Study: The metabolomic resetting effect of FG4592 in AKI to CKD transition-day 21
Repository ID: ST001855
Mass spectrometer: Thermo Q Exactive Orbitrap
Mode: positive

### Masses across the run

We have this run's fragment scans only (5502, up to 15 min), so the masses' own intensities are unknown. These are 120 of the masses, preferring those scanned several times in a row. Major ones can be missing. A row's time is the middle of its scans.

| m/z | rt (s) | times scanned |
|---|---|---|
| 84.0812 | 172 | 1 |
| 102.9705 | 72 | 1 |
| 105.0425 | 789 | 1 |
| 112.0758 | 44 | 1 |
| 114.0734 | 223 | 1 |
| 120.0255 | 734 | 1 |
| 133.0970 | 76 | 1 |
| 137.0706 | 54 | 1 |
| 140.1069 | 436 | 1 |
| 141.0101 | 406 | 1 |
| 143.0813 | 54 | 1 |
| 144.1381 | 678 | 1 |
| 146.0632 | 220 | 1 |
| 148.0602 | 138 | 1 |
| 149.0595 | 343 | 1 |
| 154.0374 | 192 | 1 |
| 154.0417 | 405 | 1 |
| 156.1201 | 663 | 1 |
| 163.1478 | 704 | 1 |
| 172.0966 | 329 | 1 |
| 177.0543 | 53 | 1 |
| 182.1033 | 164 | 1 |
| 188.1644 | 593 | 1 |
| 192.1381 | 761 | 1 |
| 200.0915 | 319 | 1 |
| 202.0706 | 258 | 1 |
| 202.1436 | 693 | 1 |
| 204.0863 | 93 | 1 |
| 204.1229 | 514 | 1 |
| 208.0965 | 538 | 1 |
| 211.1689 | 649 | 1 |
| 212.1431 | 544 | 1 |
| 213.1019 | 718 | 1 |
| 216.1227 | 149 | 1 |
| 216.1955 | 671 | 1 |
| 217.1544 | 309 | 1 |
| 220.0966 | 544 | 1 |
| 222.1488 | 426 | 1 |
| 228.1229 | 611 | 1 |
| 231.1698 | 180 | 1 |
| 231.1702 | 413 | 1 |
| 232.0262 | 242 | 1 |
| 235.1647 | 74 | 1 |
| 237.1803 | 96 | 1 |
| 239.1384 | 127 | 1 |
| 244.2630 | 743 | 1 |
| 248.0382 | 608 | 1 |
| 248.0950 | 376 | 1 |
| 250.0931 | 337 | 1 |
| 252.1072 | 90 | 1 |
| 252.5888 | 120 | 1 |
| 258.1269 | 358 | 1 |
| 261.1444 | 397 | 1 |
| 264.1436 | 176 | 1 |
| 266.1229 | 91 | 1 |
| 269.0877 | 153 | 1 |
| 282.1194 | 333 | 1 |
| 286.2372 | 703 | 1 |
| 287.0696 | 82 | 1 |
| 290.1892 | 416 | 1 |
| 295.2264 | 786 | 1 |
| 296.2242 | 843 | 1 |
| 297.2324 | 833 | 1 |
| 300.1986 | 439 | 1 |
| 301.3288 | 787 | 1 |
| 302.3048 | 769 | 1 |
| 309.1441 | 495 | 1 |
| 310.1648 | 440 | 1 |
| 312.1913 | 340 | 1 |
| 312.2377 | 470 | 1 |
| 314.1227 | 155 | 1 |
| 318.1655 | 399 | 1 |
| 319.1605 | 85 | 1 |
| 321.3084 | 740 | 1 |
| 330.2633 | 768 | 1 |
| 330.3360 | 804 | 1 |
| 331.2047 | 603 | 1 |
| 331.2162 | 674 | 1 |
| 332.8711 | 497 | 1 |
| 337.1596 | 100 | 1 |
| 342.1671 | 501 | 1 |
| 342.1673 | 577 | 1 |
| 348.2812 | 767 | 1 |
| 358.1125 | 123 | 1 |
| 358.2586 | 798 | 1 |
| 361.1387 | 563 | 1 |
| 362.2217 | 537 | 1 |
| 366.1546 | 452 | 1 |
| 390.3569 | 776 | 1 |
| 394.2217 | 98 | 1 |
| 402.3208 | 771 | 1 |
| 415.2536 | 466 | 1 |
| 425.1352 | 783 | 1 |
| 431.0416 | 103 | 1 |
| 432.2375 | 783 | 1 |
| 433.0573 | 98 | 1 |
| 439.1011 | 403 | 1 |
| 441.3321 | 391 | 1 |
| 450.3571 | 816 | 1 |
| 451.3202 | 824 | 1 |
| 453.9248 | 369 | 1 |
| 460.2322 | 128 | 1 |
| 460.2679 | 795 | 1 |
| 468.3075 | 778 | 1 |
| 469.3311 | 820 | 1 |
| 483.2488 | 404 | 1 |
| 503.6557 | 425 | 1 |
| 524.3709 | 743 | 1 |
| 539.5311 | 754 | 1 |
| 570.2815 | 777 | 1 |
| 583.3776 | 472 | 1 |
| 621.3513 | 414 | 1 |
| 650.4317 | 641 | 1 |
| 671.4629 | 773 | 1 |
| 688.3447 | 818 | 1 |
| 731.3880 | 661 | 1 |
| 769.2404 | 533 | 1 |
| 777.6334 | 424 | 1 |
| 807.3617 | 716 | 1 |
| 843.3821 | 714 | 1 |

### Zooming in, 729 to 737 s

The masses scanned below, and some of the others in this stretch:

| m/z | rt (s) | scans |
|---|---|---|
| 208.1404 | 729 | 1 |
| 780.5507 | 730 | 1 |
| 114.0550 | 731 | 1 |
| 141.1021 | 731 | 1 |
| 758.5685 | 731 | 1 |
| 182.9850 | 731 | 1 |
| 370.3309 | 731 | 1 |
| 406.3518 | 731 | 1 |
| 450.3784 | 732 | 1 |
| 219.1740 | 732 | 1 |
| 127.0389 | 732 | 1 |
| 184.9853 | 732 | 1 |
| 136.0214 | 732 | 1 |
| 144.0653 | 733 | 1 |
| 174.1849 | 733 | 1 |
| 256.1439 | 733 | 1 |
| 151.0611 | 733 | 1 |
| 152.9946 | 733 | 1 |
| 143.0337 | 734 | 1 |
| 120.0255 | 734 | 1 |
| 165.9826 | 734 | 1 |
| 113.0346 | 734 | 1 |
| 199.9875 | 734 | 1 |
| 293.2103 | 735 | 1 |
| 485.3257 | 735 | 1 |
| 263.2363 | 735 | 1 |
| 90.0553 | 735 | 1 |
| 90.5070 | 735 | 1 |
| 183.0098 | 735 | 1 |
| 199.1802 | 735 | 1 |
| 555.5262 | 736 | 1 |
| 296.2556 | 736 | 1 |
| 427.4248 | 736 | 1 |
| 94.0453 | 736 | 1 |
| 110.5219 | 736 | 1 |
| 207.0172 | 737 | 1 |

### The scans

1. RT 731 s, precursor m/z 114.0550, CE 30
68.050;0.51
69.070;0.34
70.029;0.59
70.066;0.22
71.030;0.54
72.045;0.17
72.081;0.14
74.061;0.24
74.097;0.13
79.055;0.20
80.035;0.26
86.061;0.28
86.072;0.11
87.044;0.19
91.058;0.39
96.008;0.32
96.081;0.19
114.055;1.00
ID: Likely formula C5H7NO2 ([M+H]+, ion C5H8NO2+). The spectrum may be mixed.

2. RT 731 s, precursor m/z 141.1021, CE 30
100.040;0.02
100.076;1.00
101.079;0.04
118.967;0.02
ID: The ion is C7H13N2O+. (p = 1.00).
Annotated peaks: 100.076: C5H10NO+ (C2H3N lost)

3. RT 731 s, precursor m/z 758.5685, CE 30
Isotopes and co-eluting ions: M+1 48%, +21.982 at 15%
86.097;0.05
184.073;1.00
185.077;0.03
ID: phosphatidylcholine; PC 34:2; C42H80NO8P; [M+H]+.
Annotated peaks: 184.073: C5H15NO4P+ | 86.097: C5H12N+

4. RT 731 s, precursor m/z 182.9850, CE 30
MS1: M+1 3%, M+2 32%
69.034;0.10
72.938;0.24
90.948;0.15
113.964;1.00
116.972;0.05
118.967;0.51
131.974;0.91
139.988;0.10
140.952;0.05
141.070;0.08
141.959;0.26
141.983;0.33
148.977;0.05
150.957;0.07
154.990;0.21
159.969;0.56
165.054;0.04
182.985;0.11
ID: Likely inorganic or metal-containing ion. (p = 0.80)

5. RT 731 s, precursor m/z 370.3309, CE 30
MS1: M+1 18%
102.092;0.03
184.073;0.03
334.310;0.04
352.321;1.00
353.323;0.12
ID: The ion is C22H44NO3+. (p = 0.99).
Annotated peaks: 352.321: C22H42NO2+ (H2O lost)

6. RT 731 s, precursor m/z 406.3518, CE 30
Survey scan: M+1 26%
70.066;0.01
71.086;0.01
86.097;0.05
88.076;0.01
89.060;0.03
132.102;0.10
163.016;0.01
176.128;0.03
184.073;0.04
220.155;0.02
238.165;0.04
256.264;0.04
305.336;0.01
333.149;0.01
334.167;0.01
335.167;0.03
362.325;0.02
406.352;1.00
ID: Tentative formulas, best first: C22H48NO5+ 0.82. Under C22H48NO5+: fragment formulas: 256.264 C16H34NO+, 238.165 C10H24NO5+, 220.155 C10H22NO4+, 176.128 C8H18NO3+, 71.086 C5H11+.

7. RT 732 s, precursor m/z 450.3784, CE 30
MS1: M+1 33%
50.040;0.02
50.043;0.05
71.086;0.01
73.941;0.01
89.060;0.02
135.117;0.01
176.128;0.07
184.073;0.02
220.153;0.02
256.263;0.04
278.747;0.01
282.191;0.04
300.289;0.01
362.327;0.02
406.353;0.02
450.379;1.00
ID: Likely formula C24H52NO6 ([M]+, ion C24H52NO6+). (p = 0.88). Likely class: Organonitrogen compounds.
Structure candidates, most likely first: CCCCCCCCCCCC[N+](CCO)(CCOCCO)CCOCCOCCO as [M]+ (in silico): 0.08 | CCCCCCCCCCCC[N+](CCOCCO)(CCOCCO)CCOCCO as [M]+ (in silico): 0.05 | CCCCCCCCCCCCN(CCOCCOCCO)CCOCCOCCO as [M+H]+: 0.04 | none of these: 0.83
Annotated peaks: 450.379: C24H52NO6+ (precursor) | 406.353: C22H48NO5+ (C2H4O lost) | 362.327: C20H44NO4+ (C4H8O2 lost) | 300.289: C18H38NO2+ | 282.191: C12H28NO6+ | 176.128: C8H18NO3+ | 135.117: C10H15+ | 71.086: C5H11+

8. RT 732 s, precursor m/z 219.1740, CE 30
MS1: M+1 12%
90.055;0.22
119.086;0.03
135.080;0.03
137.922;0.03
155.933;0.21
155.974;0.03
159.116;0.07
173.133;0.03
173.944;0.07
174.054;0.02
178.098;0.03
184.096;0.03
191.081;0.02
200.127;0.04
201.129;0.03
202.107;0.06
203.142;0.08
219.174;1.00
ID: The ion is C15H23O+. May be an in-source fragment.

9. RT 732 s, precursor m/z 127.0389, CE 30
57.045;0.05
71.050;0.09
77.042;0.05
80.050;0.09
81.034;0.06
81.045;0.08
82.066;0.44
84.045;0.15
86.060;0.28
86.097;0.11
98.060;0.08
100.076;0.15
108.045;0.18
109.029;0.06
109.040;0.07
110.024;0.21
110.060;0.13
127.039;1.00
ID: By mass alone: 109.029 C6H5O2+, 81.045 C4H5N2+, 81.034 C5H5O+, 71.050 C4H7O+, 57.045 C2H5N2+. The spectrum may be mixed.

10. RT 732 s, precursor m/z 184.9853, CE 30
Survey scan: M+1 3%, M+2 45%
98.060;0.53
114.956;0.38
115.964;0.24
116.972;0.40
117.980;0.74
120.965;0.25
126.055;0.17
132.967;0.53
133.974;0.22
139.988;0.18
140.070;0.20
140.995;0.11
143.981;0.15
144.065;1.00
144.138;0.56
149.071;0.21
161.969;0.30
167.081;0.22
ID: Likely inorganic or metal-containing ion. (p = 0.80)

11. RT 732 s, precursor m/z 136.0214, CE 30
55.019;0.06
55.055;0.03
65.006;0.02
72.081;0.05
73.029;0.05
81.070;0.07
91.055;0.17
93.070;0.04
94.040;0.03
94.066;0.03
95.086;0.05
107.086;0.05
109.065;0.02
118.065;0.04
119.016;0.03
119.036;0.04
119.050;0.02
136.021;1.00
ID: Best ion formula, uncertain: C7H6NS+. The call may need more than this one scan. The spectrum may be mixed.

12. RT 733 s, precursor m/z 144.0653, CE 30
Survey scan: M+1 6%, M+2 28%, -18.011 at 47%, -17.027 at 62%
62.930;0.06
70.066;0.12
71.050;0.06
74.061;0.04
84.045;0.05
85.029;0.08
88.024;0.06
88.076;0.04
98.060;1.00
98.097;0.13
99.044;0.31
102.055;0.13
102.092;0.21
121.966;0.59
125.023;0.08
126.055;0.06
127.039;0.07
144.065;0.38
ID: The ion is C6H10NO3+. (p = 1.00).
Annotated peaks: 144.065: C6H10NO3+ (precursor) | 127.039: C6H7O3+ (NH3 lost) | 126.055: C6H8NO2+ (H2O lost) | 102.055: C4H8NO2+ (C2H2O lost) | 99.044: C5H7O2+ (CH3NO lost) | 98.060: C5H8NO+ (CH2O2 lost) | 85.029: C4H5O2+ (C2H5NO lost) | 84.045: C4H6NO+ (C2H4O2 lost) | 74.061: C3H8NO+ (C3H2O2 lost) | 71.050: C4H7O+ (C2H3NO2 lost) | 70.066: C4H8N+ (C2H2O3 lost)

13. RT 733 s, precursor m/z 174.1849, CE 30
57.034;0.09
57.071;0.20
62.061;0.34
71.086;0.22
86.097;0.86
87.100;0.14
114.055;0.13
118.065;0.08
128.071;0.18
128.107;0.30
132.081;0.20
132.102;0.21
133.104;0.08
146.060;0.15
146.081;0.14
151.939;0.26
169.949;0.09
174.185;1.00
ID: Likely formula C10H23NO ([M+H]+, ion C10H24NO+). The spectrum may be mixed.

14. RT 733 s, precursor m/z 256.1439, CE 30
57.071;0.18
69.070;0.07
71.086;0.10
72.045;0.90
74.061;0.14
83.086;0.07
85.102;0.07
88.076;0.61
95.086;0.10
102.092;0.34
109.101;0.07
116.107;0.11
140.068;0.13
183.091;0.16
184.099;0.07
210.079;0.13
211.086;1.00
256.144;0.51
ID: Likely formula C15H17N3O ([M+H]+, ion C15H18N3O+). (p = 0.70) The spectrum may be mixed.
Structure candidates for C15H17N3O [M+H]+, most likely first: CN(C)C(=O)Nc1ccc(Nc2ccccc2)cc1 (in silico): 0.16 | none of these: 0.84
Annotated peaks: 256.144: C15H18N3O+ (precursor) | 211.086: C13H11N2O+ (C2H7N lost) | 210.079: C13H10N2O+• | 183.091: C12H11N2+ (C3H7NO lost) | 109.101: C8H13+ | 102.092: C5H12NO+ | 95.086: C7H11+ | 88.076: C4H10NO+ | 85.102: C6H13+ | 83.086: C6H11+ | 74.061: C3H8NO+ | 72.045: C3H6NO+ | 71.086: C5H11+ | 69.070: C5H9+ | 57.071: C4H9+

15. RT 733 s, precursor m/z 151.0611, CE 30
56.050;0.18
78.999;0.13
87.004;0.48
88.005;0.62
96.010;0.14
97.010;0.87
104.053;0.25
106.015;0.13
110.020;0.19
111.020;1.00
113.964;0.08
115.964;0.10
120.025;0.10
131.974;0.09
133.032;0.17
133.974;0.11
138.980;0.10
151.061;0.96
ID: Best ion formula, uncertain: C6H7N4O+. The call may need more than this one scan. Much of the strong signal is not assigned to this ion.

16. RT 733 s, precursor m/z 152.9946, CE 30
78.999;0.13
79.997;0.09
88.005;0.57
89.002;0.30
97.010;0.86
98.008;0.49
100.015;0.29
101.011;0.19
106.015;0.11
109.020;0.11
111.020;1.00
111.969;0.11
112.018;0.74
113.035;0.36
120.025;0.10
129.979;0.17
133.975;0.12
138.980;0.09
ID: Unknown. The spectrum may be mixed.

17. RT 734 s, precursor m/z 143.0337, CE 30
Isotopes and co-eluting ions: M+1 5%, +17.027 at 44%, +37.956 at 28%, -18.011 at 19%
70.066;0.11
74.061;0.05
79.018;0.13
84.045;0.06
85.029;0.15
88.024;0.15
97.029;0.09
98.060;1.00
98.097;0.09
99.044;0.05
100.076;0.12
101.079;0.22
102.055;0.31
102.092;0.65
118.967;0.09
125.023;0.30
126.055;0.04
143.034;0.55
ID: Losses from the precursor: H2O to 125.023, CH2O2 + H2O to 79.018. By mass alone: 125.023 C6H5O3+, 99.044 C5H7O2+, 97.029 C5H5O2+, 85.029 C4H5O2+, 79.018 C5H3O+.

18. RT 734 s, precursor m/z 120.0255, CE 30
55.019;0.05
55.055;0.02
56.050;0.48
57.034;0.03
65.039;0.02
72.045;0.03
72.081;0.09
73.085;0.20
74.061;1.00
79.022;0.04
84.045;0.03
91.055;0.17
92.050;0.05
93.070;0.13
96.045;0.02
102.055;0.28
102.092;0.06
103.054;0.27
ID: Not annotated. The spectrum may be mixed.

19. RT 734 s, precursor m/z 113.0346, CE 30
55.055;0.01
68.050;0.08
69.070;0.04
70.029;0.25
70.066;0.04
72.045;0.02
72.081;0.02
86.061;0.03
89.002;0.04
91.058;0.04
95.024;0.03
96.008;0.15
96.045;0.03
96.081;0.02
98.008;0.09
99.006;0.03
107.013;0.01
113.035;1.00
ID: Likely formula C4H4N2O2 ([M+H]+, ion C4H5N2O2+). (p = 0.86).
Structure candidates for C4H4N2O2 [M+H]+, most likely first: Uracil, O=c1cc[nH]c(=O)[nH]1: 0.15 | none of these: 0.85
Annotated peaks: 113.035: C4H5N2O2+ (precursor) | 96.008: C4H2NO2+ (NH3 lost) | 95.024: C4H3N2O+ (H2O lost) | 70.029: C3H4NO+ (HNCO lost)

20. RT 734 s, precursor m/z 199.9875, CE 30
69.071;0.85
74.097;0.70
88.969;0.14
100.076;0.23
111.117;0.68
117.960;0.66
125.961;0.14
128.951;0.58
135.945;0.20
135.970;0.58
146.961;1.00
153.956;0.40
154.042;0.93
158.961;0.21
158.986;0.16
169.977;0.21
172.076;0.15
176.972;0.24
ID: Likely inorganic or metal-containing ion. (p = 0.80) The spectrum may be mixed.

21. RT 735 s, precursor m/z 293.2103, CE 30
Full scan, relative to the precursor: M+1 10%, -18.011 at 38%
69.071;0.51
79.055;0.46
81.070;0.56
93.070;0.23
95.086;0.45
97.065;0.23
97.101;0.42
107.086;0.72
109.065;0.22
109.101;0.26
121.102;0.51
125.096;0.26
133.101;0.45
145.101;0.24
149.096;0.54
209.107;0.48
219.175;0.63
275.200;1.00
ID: The ion is C18H29O3+. (p = 0.98).
Annotated peaks: 275.200: C18H27O2+ (H2O lost) | 219.175: C15H23O+ (C3H6O2 lost) | 149.096: C10H13O+ | 145.101: C11H13+ | 133.101: C10H13+ | 125.096: C8H13O+ | 121.102: C9H13+ | 109.101: C8H13+ | 109.065: C7H9O+ | 107.086: C8H11+ | 97.101: C7H13+ | 97.065: C6H9O+ | 95.086: C7H11+ | 93.070: C7H9+ | 81.070: C6H9+ | 79.055: C6H7+ | 69.071: C5H9+

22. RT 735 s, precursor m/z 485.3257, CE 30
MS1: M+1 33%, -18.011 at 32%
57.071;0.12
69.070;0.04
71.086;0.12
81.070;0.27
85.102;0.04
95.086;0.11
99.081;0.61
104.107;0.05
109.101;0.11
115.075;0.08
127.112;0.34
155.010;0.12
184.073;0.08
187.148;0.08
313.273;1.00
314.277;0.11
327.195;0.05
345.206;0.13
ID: The ion is C30H45O5+. A better scan would help confirm this. (p = 0.98).
Annotated peaks: 345.206: C21H29O4+ | 327.195: C21H27O3+ | 313.273: C19H37O3+ | 187.148: C14H19+ | 127.112: C8H15O+ | 115.075: C6H11O2+ | 109.101: C8H13+ | 99.081: C6H11O+ | 95.086: C7H11+ | 85.102: C6H13+ | 81.070: C6H9+ | 71.086: C5H11+ | 69.070: C5H9+ | 57.071: C4H9+

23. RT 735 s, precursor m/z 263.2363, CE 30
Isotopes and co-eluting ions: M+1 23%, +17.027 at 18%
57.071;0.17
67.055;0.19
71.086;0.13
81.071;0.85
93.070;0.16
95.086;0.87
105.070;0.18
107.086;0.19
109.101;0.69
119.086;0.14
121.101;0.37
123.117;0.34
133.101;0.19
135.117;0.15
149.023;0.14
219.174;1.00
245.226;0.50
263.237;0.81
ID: Losses from the precursor: H2O to 245.226. By mass alone: 135.117 C10H15+, 133.101 C10H13+, 123.117 C9H15+, 121.101 C9H13+, 119.086 C9H11+, 109.101 C8H13+, 107.086 C8H11+, 105.070 C8H9+, 95.086 C7H11+, 93.070 C7H9+, 81.071 C6H9+, 71.086 C5H11+, 67.055 C5H7+.

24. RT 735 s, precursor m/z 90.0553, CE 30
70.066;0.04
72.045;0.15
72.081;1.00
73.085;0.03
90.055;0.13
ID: The ion is C3H8NO2+. Much of the strong signal is not assigned to this ion. The spectrum may be mixed.

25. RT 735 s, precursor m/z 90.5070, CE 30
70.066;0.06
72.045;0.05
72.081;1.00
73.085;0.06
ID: Unassigned. The spectrum may be mixed.

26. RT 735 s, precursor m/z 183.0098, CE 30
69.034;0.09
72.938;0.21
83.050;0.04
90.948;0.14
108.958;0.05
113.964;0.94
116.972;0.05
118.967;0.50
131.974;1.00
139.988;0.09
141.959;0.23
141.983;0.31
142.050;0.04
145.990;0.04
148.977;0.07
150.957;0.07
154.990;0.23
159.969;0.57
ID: Likely inorganic or metal-containing ion. (p = 0.80) The spectrum may be mixed.

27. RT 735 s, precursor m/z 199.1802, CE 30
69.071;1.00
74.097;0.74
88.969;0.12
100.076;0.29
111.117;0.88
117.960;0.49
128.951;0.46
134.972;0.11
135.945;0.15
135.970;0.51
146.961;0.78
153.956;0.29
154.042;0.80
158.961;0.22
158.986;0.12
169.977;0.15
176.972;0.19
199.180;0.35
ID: Likely formula C11H22N2O ([M+H]+, ion C11H23N2O+). Much of the strong signal is not assigned to this ion. The spectrum may be mixed.

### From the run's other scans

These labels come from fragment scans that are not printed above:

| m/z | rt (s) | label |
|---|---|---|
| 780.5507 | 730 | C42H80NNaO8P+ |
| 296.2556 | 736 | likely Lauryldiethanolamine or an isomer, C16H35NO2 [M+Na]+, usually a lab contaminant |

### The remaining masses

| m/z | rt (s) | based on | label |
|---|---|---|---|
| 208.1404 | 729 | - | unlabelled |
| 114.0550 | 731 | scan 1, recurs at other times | probably C5H7NO2 [M+H]+ (the spectrum may be mixed) (perhaps background, or a peak's tail) |
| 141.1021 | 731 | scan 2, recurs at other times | C7H13N2O+ (perhaps background, or a peak's tail) |
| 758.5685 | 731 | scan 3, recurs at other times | PC 34:2, C42H80NO8P [M+H]+ (perhaps background, or a peak's tail) |
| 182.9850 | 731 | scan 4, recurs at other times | probably an inorganic or metal-containing ion (perhaps background, or a peak's tail) |
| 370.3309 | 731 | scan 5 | C22H44NO3+ |
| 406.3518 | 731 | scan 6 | unlabelled |
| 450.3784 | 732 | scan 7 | probably C24H52NO6 [M]+ |
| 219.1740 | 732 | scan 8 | probably C15H23O+ |
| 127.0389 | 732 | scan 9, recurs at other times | unlabelled (perhaps background, or a peak's tail) |
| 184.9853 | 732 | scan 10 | probably an inorganic or metal-containing ion |
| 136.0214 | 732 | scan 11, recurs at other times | tentatively C7H6NS+ (the spectrum may be mixed) (perhaps background, or a peak's tail) |
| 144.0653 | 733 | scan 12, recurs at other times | C6H10NO3+ (perhaps background, or a peak's tail) |
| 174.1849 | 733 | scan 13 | probably C10H23NO [M+H]+ (the spectrum may be mixed) |
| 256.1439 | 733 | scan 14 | probably C15H17N3O [M+H]+ (the spectrum may be mixed) |
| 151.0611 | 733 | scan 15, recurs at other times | tentatively C6H7N4O+ (the spectrum may be mixed) (perhaps background, or a peak's tail) |
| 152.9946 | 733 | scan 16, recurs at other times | unlabelled (perhaps background, or a peak's tail) |
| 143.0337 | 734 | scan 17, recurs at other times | unlabelled (perhaps background, or a peak's tail) |
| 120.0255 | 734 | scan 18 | unlabelled |
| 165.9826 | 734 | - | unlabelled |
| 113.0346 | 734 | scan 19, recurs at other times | probably C4H4N2O2 [M+H]+ (perhaps background, or a peak's tail) |
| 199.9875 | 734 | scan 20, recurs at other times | probably an inorganic or metal-containing ion (perhaps background, or a peak's tail) |
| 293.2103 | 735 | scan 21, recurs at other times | C18H29O3+ (perhaps background, or a peak's tail) |
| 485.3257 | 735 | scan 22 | probably C30H45O5+ |
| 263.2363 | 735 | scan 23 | unlabelled |
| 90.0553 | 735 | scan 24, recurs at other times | probably C3H8NO2+ (the spectrum may be mixed) (perhaps background, or a peak's tail) |
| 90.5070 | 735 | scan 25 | unlabelled |
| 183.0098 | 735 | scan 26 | probably an inorganic or metal-containing ion |
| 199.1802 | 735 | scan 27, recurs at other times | probably C11H22N2O [M+H]+ (the spectrum may be mixed) (perhaps background, or a peak's tail) |
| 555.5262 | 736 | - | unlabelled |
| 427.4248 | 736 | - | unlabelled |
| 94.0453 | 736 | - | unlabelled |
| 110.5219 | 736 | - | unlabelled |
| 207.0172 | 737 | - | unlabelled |